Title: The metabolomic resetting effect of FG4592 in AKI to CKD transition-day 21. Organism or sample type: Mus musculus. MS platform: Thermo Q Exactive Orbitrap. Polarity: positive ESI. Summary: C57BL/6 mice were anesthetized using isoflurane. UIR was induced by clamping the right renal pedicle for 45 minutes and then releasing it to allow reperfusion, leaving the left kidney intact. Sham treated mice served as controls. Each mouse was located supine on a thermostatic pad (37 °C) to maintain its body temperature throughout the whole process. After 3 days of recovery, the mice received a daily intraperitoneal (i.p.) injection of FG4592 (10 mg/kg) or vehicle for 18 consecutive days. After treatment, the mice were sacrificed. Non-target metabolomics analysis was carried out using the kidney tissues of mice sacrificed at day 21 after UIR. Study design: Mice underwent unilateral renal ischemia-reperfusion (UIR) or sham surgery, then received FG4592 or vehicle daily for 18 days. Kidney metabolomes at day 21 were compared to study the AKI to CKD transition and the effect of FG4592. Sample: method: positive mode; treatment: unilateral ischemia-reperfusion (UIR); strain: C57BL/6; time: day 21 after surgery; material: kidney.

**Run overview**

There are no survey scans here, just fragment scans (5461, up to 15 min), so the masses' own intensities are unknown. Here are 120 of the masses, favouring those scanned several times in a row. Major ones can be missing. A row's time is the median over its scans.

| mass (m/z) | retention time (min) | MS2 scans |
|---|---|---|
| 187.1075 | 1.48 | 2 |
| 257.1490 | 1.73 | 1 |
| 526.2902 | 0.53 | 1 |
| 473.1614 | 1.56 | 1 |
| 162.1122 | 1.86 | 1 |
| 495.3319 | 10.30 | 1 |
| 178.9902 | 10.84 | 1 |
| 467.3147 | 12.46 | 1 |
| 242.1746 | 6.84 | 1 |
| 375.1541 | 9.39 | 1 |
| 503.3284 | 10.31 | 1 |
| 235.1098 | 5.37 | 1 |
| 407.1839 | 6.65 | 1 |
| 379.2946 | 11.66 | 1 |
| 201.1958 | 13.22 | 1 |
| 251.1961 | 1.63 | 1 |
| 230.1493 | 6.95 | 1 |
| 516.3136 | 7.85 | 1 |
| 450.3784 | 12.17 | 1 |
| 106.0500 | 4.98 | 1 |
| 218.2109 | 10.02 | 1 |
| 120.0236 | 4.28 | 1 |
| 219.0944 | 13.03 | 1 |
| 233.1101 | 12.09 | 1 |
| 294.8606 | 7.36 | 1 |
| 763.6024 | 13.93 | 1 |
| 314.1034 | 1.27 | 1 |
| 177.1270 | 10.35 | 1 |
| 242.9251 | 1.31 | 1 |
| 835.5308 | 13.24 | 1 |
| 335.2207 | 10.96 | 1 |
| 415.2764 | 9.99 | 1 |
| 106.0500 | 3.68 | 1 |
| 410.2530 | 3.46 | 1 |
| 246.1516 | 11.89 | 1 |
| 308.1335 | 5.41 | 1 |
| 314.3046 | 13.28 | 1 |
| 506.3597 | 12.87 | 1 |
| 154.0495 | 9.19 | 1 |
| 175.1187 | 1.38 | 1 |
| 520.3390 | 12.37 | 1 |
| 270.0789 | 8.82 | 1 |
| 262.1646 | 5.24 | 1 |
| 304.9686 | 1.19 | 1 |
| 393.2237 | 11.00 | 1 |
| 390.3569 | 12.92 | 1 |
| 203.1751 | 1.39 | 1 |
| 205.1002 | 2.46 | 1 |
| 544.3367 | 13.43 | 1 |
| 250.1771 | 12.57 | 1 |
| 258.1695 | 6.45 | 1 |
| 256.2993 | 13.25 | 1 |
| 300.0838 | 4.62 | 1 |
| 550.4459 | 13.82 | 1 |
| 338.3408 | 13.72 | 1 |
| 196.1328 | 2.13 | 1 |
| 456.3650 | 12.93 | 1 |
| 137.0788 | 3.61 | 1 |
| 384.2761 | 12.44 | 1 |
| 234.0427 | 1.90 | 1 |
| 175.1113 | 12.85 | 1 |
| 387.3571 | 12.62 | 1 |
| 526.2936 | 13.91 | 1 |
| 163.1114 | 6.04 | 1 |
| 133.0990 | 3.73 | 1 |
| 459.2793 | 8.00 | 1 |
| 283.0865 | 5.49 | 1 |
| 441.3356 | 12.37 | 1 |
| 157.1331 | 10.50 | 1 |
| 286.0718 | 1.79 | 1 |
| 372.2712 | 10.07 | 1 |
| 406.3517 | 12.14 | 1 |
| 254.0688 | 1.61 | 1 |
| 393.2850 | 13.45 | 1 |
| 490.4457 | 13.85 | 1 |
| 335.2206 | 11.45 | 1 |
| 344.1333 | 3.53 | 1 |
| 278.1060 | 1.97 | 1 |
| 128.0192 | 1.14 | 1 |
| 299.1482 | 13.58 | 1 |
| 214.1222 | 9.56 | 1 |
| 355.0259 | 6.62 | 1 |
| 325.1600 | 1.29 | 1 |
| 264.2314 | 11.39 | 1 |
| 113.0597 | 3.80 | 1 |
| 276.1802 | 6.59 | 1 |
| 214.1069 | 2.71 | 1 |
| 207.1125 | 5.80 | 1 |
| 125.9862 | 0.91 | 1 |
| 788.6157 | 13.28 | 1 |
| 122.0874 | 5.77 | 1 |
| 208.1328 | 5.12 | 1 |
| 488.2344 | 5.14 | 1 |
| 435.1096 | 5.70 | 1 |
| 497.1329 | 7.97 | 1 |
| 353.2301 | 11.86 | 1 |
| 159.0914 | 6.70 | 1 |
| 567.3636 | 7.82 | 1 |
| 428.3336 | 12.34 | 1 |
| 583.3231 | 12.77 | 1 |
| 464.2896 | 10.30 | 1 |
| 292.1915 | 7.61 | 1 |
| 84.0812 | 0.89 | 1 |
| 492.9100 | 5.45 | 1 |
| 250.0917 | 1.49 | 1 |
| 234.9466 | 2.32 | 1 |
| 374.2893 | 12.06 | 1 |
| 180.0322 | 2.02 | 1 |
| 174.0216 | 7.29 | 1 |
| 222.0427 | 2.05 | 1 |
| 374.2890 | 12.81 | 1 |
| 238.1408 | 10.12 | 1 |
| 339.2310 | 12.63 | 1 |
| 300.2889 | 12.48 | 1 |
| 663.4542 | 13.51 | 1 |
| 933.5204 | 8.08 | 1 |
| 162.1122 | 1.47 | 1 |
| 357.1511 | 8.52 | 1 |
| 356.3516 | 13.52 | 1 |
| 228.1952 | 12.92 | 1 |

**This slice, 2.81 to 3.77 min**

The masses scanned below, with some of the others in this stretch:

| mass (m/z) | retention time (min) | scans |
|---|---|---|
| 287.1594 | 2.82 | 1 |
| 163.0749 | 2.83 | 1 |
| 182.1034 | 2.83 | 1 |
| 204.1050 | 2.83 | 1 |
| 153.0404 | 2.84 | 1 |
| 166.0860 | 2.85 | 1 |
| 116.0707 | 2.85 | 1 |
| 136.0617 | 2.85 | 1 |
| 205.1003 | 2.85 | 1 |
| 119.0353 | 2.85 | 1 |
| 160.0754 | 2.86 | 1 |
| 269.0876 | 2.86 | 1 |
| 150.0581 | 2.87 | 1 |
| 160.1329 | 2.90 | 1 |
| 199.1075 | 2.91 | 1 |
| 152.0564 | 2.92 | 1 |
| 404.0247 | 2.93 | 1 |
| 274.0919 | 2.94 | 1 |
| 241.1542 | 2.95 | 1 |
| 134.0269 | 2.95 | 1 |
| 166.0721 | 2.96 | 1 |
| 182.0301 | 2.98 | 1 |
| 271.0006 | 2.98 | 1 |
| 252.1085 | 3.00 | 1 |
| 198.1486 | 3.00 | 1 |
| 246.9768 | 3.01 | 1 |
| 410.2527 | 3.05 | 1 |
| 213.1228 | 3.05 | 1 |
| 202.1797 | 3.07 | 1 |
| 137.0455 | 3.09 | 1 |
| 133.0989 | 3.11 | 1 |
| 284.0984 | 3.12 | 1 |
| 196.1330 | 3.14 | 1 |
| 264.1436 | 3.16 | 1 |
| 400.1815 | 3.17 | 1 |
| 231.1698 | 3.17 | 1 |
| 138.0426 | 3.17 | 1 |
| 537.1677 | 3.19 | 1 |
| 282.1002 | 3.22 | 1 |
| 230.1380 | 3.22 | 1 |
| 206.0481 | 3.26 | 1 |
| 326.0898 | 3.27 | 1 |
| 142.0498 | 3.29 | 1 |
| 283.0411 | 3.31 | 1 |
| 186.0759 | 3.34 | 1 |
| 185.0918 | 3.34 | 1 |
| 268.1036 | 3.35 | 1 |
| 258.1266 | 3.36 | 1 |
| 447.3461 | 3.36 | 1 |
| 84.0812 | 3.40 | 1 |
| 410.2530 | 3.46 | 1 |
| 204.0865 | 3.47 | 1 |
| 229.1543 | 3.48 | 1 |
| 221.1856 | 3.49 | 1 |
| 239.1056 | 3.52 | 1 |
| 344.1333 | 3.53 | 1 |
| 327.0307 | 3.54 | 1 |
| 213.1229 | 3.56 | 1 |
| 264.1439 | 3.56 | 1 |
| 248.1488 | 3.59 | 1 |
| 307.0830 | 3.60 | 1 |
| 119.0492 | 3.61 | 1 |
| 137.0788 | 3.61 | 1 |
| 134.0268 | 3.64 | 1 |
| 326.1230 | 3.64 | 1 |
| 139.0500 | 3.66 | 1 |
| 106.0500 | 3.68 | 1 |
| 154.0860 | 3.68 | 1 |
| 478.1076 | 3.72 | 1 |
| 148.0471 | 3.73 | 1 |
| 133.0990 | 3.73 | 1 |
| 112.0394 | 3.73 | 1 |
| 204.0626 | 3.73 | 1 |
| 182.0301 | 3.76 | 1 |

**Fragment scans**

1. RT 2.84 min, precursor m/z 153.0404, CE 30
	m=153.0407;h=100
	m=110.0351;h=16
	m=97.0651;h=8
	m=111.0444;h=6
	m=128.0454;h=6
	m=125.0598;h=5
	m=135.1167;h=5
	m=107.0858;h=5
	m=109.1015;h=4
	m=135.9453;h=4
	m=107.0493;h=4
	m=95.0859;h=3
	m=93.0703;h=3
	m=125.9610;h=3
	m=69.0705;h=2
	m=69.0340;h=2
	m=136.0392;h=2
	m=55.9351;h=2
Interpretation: Ion formula probably C5H5N4O2+.

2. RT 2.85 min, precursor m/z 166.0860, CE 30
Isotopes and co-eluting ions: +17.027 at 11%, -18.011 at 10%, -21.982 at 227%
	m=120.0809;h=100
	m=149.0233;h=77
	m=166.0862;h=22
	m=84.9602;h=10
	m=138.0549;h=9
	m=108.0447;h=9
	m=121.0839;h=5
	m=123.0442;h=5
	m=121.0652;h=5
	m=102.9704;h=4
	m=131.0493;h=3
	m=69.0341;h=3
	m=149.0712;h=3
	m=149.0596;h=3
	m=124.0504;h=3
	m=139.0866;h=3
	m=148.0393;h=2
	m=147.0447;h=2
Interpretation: Likely Phenylalanine, NC(Cc1ccccc1)C(=O)O (C9H11NO2, [M+H]+).
Candidates for C9H11NO2 [M+H]+, with the chance of each: Phenylalanine, NC(Cc1ccccc1)C(=O)O: 84%; something else: 16%
Peaks: 166.0862: C9H12NO2+ precursor; 138.0549: C7H8NO2+ (C2H4 lost); 123.0442: C7H7O2+ (C2H5N lost); 121.0652: C8H9O+ (CH3NO lost); 120.0809: C8H10N+ phenylalanine immonium; 108.0447: C6H6NO+ (C3H6O lost)

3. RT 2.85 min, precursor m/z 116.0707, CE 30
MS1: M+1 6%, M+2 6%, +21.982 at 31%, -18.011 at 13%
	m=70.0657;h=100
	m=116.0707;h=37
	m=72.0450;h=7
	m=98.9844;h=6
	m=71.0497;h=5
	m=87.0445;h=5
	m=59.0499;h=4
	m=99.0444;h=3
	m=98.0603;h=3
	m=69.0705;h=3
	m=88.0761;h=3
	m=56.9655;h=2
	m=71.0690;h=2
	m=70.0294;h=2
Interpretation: Likely Proline, O=C(O)C1CCCN1 (C5H9NO2, [M+H]+). Likely class: Carboxylic acids and derivatives.
Candidates for C5H9NO2 [M+H]+, with the chance of each: Proline, O=C(O)C1CCCN1: 81%; something else: 19%
Peaks: 116.0707: C5H10NO2+ precursor; 87.0445: C4H7O2+ (CH3N lost); 72.0450: C3H6NO+ (C2H4O lost); 71.0497: C4H7O+ (CH3NO lost); 70.0657: C4H8N+ pyrrolinium (proline/pyrrolidine immonium)

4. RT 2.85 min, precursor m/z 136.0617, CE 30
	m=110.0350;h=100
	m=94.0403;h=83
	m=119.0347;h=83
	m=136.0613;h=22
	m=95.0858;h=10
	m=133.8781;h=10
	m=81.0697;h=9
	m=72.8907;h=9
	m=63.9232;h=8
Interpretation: The ion is C5H6N5+. Likely class: Imidazopyrimidines. A better scan would help confirm this. The spectrum may be mixed.
Peaks: 136.0613: C5H6N5+ precursor; 119.0347: C5H3N4+ (NH3 lost); 94.0403: C4H4N3+ (CH2N2 lost)

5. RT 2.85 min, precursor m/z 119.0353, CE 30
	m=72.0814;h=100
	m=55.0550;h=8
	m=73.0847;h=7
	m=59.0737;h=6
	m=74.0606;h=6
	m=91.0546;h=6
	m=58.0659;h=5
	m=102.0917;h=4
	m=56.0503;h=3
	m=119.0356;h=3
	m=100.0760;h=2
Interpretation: No formula scored well. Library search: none. The spectrum may be mixed.

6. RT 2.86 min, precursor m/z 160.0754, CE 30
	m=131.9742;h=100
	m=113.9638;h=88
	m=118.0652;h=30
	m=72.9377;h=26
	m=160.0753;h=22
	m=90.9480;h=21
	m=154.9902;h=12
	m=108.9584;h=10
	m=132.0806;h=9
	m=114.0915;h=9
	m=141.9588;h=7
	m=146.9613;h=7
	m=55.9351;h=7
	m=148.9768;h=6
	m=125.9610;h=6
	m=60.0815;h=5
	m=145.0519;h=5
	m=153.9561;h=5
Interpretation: Ion formula probably C10H10NO+. This spectrum alone may not be enough to confirm it. Some main peaks are unassigned, so the spectrum may be mixed. The spectrum may be mixed.

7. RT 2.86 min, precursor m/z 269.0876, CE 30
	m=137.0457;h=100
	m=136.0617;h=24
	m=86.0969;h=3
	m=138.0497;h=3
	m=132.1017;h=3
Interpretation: [M+H]+ of C10H12N4O5; best candidate, uncertain: Inosine, O=c1nc[nH]c2c1ncn2C1OC(CO)C(O)C1O. Likely class: Purine nucleosides.
Candidates for C10H12N4O5 [M+H]+, with the chance of each: Inosine, O=c1nc[nH]c2c1ncn2C1OC(CO)C(O)C1O: 58%; something else: 42%
Peaks: 137.0457: C5H5N4O+ (C5H8O4 lost)

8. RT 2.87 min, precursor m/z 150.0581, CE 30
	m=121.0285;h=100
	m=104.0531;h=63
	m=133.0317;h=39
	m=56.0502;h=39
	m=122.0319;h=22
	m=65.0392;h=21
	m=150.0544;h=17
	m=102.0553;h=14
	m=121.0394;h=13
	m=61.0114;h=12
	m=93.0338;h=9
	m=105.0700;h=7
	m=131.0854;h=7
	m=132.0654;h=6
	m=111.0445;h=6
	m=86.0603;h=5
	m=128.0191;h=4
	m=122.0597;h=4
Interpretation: Precursor loses NH3 to 133.0317, CH2O2 to 104.0531. Low-mass fragments fit 102.0553 C4H8NO2+. No formula scored well. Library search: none. The spectrum may be mixed.

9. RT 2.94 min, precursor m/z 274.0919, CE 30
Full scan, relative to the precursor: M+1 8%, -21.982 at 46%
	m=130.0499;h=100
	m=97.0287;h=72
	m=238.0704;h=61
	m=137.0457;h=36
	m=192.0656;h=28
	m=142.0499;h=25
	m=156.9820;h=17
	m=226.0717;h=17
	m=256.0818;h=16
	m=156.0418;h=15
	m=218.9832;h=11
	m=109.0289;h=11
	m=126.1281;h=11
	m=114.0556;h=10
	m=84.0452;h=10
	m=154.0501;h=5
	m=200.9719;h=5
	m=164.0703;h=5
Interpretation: The ion is C11H16NO7+. Likely class: Carboxylic acids and derivatives.
Candidates for C11H17NO8 [M+H-H2O]+, with the chance of each: N-Fructosyl pyroglutamate, O=C(O)C1CCC(=O)N1CC1(O)OC(CO)C(O)C1O: 12%; O=C(O)C1CCC(=O)N1CC1(O)OCC(O)C(O)C1O: 7%; O=C(CN1C(=O)CCC1C(=O)O)C(O)C(O)C(O)CO: 4%; something else: 77%
Peaks: 256.0818: C11H14NO6+ (H2O lost); 226.0717: C10H12NO5+ (CH4O2 lost); 192.0656: C10H10NO3+; 164.0703: C9H10NO2+ (C2H6O5 lost); 156.0418: C7H8O4+•; 154.0501: C7H8NO3+ (C4H8O4 lost); 142.0499: C6H8NO3+ (C5H8O4 lost); 130.0499: C5H8NO3+ (C6H8O4 lost); 114.0556: C5H8NO2+ (C6H8O5 lost); 109.0289: C6H5O2+ (C5H11NO5 lost); 97.0287: C5H5O2+ (C6H11NO5 lost); 84.0452: C4H6NO+ (C7H10O6 lost)

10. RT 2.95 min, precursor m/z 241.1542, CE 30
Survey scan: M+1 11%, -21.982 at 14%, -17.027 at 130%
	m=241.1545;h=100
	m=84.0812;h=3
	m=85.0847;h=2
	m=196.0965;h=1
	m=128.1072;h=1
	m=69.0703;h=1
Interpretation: The ion is C12H21N2O3+. Likely class: Carboxylic acids and derivatives.
Candidates for C12H20N2O3 [M+H]+, with the chance of each: CN1CCCC1C(=O)OC(=O)C1CCCN1C: 11%; something else: 89%
Peaks: 241.1545: C12H21N2O3+ precursor; 196.0965: C10H14NO3+ (C2H7N lost); 128.1072: C7H14NO+ (C5H7NO2 lost); 84.0812: C5H10N+ (C7H11NO3 lost); 69.0703: C5H9+ (C7H12N2O3 lost)

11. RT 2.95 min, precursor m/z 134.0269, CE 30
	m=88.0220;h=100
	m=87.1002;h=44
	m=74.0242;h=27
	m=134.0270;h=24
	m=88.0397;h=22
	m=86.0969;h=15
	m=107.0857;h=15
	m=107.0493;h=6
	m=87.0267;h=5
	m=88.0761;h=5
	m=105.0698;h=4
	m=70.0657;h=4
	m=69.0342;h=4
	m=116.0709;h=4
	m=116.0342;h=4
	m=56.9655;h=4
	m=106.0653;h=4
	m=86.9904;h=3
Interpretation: Ion C4H8NO2S+, likely [M+H]+ of C4H7NO2S; structure open.
Candidates for C4H7NO2S [M+H]+, with the chance of each: Thiazolidine-4-carboxylic acid, O=C(O)C1CSCN1: 24%; 2-amino-4-sulfanylidenebutanoic acid, NC(CC=S)C(=O)O: 5%; 3,4-dihydro-2H-1,3-thiazole-1-carboxylic acid, O=C(O)S1=CCNC1: 3%; something else: 68%
Peaks: 134.0270: C4H8NO2S+ precursor; 88.0397: C3H6NO2+ (CH2S lost); 88.0220: C3H6NS+ (CH2O2 lost); 74.0242: C2H4NO2+ (C2H4S lost); 70.0657: C4H8N+ (O2S lost); 69.0342: C4H5O+ (H3NOS lost)

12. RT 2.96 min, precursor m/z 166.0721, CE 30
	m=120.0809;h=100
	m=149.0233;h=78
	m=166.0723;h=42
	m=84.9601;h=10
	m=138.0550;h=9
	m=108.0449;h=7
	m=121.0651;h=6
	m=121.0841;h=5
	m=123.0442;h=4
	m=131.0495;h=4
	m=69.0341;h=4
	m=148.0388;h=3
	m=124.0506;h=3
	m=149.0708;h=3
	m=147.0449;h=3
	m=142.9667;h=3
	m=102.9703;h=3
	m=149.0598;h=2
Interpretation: Ion formula probably C6H8N5O+. This spectrum alone may not be enough to confirm it. Some main peaks are unassigned, so the spectrum may be mixed. The spectrum may be mixed.

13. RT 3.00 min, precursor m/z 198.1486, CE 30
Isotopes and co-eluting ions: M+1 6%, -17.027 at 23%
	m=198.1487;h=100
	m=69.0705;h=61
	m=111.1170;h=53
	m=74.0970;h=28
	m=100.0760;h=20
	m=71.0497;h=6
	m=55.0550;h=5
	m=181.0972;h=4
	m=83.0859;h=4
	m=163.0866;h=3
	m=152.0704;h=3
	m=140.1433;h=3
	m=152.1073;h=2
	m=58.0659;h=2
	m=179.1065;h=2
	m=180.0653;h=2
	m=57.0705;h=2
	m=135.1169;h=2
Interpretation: Ion formula probably C11H20NO2+.
Peaks: 198.1487: C11H20NO2+ precursor; 152.1073: C9H14NO+ (C2H6O lost); 140.1433: C9H18N+ (C2H2O2 lost); 111.1170: C8H15+ (C3H5NO2 lost); 100.0760: C5H10NO+ (C6H10O lost); 83.0859: C6H11+ (C5H9NO2 lost); 74.0970: C4H12N+ (C7H8O2 lost); 71.0497: C4H7O+ (C7H13NO lost); 69.0705: C5H9+ (C6H11NO2 lost); 55.0550: C4H7+ (C7H13NO2 lost)

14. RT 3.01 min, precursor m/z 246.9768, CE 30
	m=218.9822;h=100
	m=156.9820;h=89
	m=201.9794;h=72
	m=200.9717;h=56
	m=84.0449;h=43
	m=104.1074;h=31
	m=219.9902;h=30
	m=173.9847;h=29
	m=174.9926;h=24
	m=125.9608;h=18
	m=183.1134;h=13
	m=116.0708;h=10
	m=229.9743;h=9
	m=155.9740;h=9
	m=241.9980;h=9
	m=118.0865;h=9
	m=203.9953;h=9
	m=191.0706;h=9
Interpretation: Likely iron adduct ion: FeC6H9NO6+.

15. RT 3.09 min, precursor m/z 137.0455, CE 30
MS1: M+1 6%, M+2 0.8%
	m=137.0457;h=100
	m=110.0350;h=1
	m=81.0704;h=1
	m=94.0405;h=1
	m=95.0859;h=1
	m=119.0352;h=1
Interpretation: Ion C5H5N4O+, likely [M+H]+ of C5H4N4O; structure open. Likely class: Imidazopyrimidines.
Candidates for C5H4N4O [M+H]+, with the chance of each: Hypoxanthine, Oc1ncnc2nc[nH]c12: 44%; Allopurinol, Oc1ncnc2n[nH]cc12: 7%; something else: 49%
Peaks: 137.0457: C5H5N4O+ precursor; 119.0352: C5H3N4+ (H2O lost); 110.0350: C4H4N3O+ (HCN lost); 94.0405: C4H4N3+ (HNCO lost)

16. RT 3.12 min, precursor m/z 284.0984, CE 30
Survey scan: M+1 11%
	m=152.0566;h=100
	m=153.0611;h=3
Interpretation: Ion formula probably C10H14N5O5+.
Candidates for C10H13N5O5 [M+H]+, with the chance of each: Guanosine, Nc1nc2c(ncn2C2OC(CO)C(O)C2O)c(=O)[nH]1: 16%; Crotonoside, Nc1nc(O)nc2c1ncn2C1OC(CO)C(O)C1O: 3%; something else: 81%
Peaks: 152.0566: C5H6N5O+ (C5H8O4 lost)

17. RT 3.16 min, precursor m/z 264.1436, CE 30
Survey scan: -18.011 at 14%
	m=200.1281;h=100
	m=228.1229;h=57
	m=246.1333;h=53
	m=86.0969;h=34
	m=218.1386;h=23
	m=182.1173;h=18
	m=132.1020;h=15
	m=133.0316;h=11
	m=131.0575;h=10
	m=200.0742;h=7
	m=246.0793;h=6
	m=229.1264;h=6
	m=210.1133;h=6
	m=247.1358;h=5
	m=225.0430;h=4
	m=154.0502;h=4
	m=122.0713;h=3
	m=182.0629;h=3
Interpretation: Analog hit: a known compound | CC(C)(C)C(N)C(=O)OCC(=O)C(O)C(O)C(O)CO | [M+H]+ | delta -30.0106 | -CH2O. That gives C11H21NO6 ([M+H]+). Treat the relationship as a lead only.
Peaks: 246.1333: C11H20NO5+ (H2O lost); 228.1229: C11H18NO4+ (2 H2O lost); 218.1386: C10H20NO4+ (CH2O2 lost); 210.1133: C11H16NO3+ (3 H2O lost); 200.1281: C10H18NO3+ (CH2O2 + H2O lost); 182.1173: C10H16NO2+; 132.1020: C6H14NO2+ (C5H8O4 lost); 86.0969: C5H12N+ (C6H10O6 lost)

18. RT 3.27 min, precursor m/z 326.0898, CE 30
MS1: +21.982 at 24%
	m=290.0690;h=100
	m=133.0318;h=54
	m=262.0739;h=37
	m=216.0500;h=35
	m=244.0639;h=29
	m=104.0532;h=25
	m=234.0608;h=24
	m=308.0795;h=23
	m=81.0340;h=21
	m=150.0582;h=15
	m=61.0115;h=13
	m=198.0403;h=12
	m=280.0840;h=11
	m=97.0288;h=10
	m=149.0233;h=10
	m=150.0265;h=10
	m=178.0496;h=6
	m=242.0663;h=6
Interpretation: Ion C11H20NO8S+, likely [M+H]+ of C11H19NO8S; structure open. Likely class: Carboxylic acids and derivatives.
Peaks: 308.0795: C11H18NO7S+ (H2O lost); 290.0690: C11H16NO6S+ (2 H2O lost); 262.0739: C10H16NO5S+ (CH2O2 + H2O lost); 244.0639: C10H14NO4S+; 242.0663: C10H12NO6+; 234.0608: C8H12NO7+ (C3H8OS lost); 216.0500: C8H10NO6+; 198.0403: C8H8NO5+; 178.0496: C9H8NO3+; 150.0582: C5H12NO2S+ (C6H8O6 lost); 149.0233: C8H5O3+; 133.0318: C5H9O2S+ (C6H11NO6 lost); 104.0532: C4H10NS+; 97.0288: C5H5O2+; 81.0340: C5H5O+; 61.0115: C2H5S+

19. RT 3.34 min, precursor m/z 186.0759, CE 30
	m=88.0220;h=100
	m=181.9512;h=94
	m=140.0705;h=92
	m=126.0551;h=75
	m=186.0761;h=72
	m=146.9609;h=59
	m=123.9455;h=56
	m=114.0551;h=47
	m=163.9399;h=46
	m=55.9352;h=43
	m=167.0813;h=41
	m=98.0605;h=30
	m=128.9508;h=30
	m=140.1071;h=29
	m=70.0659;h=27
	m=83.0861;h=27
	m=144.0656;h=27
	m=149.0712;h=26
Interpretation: Ion formula probably C8H12NO4+. The spectrum may be mixed.

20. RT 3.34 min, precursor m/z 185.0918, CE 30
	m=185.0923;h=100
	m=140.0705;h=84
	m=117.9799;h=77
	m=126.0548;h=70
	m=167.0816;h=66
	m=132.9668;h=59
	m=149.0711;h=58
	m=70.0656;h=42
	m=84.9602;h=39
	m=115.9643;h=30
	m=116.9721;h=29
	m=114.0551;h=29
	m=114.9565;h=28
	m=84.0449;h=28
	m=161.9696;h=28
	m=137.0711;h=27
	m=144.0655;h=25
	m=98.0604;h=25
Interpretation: Ion formula probably C8H13N2O3+. The spectrum may be mixed.
Peaks: 185.0923: C8H13N2O3+ precursor; 167.0816: C8H11N2O2+ (H2O lost); 149.0711: C8H9N2O+ (2 H2O lost); 144.0655: C6H10NO3+ (C2H3N lost); 140.0705: C7H10NO2+ (CH3NO lost); 137.0711: C7H9N2O+ (CH4O2 lost); 126.0548: C6H8NO2+ (C2H5NO lost); 114.0551: C5H8NO2+ (C3H5NO lost); 98.0604: C5H8NO+ (C3H5NO2 lost); 84.0449: C4H6NO+ (C4H7NO2 lost); 70.0656: C4H8N+ (C4H5NO3 lost)

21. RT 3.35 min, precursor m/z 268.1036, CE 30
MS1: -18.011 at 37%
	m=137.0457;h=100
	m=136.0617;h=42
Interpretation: Ion C10H14N5O4+, likely [M+H]+ of C10H13N5O4; structure open. Likely class: Purine nucleosides.
Peaks: 137.0457: C5H5N4O+ (C5H9NO3 lost); 136.0617: C5H6N5+ (C5H8O4 lost)

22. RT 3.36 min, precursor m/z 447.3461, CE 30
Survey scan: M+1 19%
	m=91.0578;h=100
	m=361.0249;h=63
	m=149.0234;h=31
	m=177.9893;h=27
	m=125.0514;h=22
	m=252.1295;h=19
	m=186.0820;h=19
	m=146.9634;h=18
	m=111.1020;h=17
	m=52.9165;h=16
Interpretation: Ion formula probably C28H47O4+. Some main peaks are unassigned, so the spectrum may be mixed.

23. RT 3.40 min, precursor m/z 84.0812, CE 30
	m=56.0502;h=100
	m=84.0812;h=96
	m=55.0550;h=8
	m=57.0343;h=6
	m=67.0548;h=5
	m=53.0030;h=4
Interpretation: Ion C5H10N+, likely [M+H]+ of C5H9N; structure open. The spectrum may be mixed.
Candidates for C5H9N [M+H]+, with the chance of each: Pentanenitrile, CCCCC#N: 16%; 2-methyl-3-methylideneazetidine, C=C1CNC1C: 4%; something else: 80%
Peaks: 84.0812: C5H10N+ precursor; 67.0548: C5H7+ (NH3 lost); 56.0502: C3H6N+ (C2H4 lost); 55.0550: C4H7+ (CH3N lost)

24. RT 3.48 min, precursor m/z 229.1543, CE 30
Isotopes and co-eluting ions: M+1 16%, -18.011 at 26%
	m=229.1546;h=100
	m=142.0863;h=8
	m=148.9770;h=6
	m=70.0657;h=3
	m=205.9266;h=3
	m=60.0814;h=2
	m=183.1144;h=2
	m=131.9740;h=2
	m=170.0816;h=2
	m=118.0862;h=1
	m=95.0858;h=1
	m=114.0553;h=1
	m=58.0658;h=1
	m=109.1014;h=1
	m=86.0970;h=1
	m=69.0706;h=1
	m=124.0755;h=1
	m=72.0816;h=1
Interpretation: The ion is C11H21N2O3+. This ion alone may not settle the call.
Peaks: 229.1546: C11H21N2O3+ precursor; 170.0816: C8H12NO3+ (C3H9N lost); 142.0863: C7H12NO2+ (C4H9NO lost); 124.0755: C7H10NO+ (C4H11NO2 lost); 118.0862: C5H12NO2+ (C6H9NO lost); 114.0553: C5H8NO2+ (C6H13NO lost); 109.1014: C8H13+ (C3H8N2O3 lost); 95.0858: C7H11+ (C4H10N2O3 lost); 86.0970: C5H12N+ (C6H9NO3 lost); 72.0816: C4H10N+ (C7H11NO3 lost); 70.0657: C4H8N+ (C7H13NO3 lost); 69.0706: C5H9+ (C6H12N2O3 lost); 60.0814: C3H10N+ (C8H11NO3 lost); 58.0658: C3H8N+ (C8H13NO3 lost)

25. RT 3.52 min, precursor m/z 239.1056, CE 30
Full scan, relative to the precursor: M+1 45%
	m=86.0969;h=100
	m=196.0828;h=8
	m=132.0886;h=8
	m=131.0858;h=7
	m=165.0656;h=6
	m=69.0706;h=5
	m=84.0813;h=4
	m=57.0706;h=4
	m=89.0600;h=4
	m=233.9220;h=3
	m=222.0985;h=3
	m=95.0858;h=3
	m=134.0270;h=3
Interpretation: Low-mass fragments fit 131.0858 C10H11+, 86.0969 C5H12N+. No formula scored well. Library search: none.

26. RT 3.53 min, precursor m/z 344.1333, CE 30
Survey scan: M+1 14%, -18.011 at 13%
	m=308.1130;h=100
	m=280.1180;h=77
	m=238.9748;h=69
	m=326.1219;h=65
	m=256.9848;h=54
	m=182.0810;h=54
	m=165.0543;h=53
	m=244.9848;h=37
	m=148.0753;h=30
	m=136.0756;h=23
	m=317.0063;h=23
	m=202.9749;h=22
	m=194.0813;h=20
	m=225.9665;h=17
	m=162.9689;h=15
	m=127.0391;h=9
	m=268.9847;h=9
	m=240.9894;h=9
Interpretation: The ion is C15H22NO8+.
Candidates for C15H21NO8 [M+H]+, with the chance of each: O=C(O)C(Cc1ccc(O)cc1)NCC(=O)C(O)C(O)C(O)CO: 9%; N-(1-deoxy-fructopyranos-1-yl)-tyrosine betaine, O=C(O)C(Cc1ccc(O)cc1)NCC1(O)OCC(O)C(O)C1O: 7%; N-Fructosyl tyrosine, O=C(O)C(Cc1ccc(O)cc1)NCC1(O)OC(CO)C(O)C1O: 4%; something else: 80%
Peaks: 308.1130: C15H18NO6+ (2 H2O lost); 280.1180: C14H18NO5+ (CH2O2 + H2O lost); 194.0813: C10H12NO3+ (C5H10O5 lost); 182.0810: C9H12NO3+ (C6H10O5 lost); 165.0543: C9H9O3+ (C6H13NO5 lost); 148.0753: C9H10NO+ (C6H12O7 lost); 136.0756: C8H10NO+; 127.0391: C6H7O3+

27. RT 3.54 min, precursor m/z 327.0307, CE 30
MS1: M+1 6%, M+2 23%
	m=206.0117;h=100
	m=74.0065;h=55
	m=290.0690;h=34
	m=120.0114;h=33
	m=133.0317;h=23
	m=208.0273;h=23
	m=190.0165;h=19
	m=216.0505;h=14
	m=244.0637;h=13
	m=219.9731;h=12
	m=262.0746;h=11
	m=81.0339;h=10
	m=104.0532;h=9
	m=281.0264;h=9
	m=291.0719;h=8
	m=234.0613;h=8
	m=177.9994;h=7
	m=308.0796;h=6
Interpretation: Ion C9H15N2O7S2+, likely [M+H]+ of C9H14N2O7S2; structure open. Likely class: Carboxylic acids and derivatives.
Candidates for C9H14N2O7S2 [M+H]+, with the chance of each: NC(CSSCC(NC(=O)CC(=O)O)C(=O)O)C(=O)O (in silico): 8%; NC(CSSCC(N)C(=O)OCC(=O)C(=O)O)C(=O)O (in silico): 7%; something else: 85%
Peaks: 281.0264: C8H13N2O5S2+ (CH2O2 lost); 234.0613: C8H12NO7+ (CH3NS2 lost); 219.9731: C6H6NO4S2+ (C3H9NO3 lost); 216.0505: C8H10NO6+ (CH5NOS2 lost); 208.0273: C6H10NO5S+ (C3H5NO2S lost); 206.0117: C6H8NO5S+ (C3H7NO2S lost); 190.0165: C6H8NO4S+ (C3H7NO3S lost); 133.0317: C5H9O2S+ (C4H6N2O5S lost); 120.0114: C3H6NO2S+; 104.0532: C4H10NS+; 81.0339: C5H5O+; 74.0065: C2H4NS+

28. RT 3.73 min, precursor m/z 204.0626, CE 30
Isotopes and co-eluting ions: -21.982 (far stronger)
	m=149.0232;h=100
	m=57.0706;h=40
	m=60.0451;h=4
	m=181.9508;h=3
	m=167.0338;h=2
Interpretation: Ion formula probably C9H11NNaO3+. This ion alone may not settle the call.
Peaks: 149.0232: C8H5O3+; 60.0451: C2H6NO+ (C7H5NaO2 lost); 57.0706: C4H9+ (C5H2NNaO3 lost)

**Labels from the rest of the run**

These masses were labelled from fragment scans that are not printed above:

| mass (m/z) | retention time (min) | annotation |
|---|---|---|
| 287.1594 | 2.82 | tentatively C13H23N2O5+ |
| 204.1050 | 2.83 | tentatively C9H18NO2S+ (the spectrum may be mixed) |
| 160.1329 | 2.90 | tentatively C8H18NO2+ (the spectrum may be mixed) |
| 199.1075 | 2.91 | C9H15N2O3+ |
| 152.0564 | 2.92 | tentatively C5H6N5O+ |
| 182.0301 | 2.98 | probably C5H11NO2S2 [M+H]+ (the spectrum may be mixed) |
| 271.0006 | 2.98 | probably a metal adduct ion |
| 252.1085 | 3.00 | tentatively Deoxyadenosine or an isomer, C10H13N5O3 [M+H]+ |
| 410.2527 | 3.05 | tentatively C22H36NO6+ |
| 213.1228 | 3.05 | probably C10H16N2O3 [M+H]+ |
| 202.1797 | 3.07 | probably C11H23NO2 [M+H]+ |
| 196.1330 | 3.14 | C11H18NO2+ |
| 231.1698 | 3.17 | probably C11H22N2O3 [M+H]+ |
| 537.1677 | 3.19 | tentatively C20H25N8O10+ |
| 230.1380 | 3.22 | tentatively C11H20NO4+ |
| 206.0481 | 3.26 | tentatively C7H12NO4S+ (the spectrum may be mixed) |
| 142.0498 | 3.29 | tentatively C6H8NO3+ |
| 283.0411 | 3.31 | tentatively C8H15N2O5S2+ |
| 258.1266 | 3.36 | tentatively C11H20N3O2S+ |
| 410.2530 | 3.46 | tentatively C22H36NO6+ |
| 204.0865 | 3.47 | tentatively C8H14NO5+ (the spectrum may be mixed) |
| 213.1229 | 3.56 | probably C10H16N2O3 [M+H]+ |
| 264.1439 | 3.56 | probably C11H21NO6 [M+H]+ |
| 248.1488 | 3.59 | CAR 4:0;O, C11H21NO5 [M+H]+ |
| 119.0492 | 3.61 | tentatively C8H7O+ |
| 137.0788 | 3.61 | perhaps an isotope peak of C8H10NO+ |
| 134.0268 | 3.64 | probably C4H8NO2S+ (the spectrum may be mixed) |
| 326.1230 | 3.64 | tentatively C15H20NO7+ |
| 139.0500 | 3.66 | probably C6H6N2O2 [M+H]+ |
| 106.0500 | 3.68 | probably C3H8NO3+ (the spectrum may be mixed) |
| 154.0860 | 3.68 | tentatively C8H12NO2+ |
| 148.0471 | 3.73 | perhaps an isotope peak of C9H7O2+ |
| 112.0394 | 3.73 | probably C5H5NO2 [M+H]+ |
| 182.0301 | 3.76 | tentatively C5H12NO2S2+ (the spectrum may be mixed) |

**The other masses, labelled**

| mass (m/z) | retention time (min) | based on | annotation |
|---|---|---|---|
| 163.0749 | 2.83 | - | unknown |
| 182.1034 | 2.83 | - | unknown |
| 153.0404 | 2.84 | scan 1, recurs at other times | tentatively C5H5N4O2+ (perhaps background, or a peak's tail) |
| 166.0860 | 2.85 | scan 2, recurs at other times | likely Phenylalanine, C9H11NO2 [M+H]+ (perhaps background, or a peak's tail) |
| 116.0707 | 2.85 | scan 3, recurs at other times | likely Proline, C5H9NO2 [M+H]+ (perhaps background, or a peak's tail) |
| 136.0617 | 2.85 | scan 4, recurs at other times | probably C5H6N5+ (the spectrum may be mixed) (perhaps background, or a peak's tail) |
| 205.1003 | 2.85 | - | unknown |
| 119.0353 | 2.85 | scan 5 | unknown |
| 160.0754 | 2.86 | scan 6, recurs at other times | tentatively C10H10NO+ (the spectrum may be mixed) (perhaps background, or a peak's tail) |
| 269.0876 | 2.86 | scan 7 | tentatively Inosine, C10H12N4O5 [M+H]+ |
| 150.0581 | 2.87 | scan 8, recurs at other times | unknown (perhaps background, or a peak's tail) |
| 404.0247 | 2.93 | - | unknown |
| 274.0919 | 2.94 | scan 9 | C11H16NO7+ |
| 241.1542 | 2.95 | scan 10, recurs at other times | C12H21N2O3+ (perhaps background, or a peak's tail) |
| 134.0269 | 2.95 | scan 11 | probably C4H7NO2S [M+H]+ |
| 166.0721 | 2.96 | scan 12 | tentatively C6H8N5O+ (the spectrum may be mixed) |
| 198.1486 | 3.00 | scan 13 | tentatively C11H20NO2+ |
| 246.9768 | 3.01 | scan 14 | probably an iron adduct ion |
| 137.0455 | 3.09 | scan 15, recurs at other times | probably C5H4N4O [M+H]+ (perhaps background, or a peak's tail) |
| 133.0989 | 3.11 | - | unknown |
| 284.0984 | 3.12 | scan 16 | tentatively C10H14N5O5+ |
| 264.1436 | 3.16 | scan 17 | probably C11H21NO6 [M+H]+ |
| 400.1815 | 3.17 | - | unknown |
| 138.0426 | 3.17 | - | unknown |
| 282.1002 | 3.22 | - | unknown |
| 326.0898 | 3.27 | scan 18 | probably C11H19NO8S [M+H]+ |
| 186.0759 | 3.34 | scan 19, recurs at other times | tentatively C8H12NO4+ (the spectrum may be mixed) (perhaps background, or a peak's tail) |
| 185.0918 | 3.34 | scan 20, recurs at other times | tentatively C8H13N2O3+ (the spectrum may be mixed) (perhaps background, or a peak's tail) |
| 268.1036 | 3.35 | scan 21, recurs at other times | probably C10H13N5O4 [M+H]+ (perhaps background, or a peak's tail) |
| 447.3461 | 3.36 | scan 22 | tentatively C28H47O4+ (the spectrum may be mixed) |
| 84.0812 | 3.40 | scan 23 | probably C5H9N [M+H]+ (the spectrum may be mixed) |
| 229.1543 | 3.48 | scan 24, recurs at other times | probably C11H21N2O3+ (perhaps background, or a peak's tail) |
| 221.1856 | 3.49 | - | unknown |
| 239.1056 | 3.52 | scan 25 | unknown |
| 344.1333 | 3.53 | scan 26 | C15H22NO8+ |
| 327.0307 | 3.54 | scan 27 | probably C9H14N2O7S2 [M+H]+ |
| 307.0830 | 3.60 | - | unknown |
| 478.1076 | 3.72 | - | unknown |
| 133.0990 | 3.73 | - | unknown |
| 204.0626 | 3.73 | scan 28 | tentatively C9H11NNaO3+ |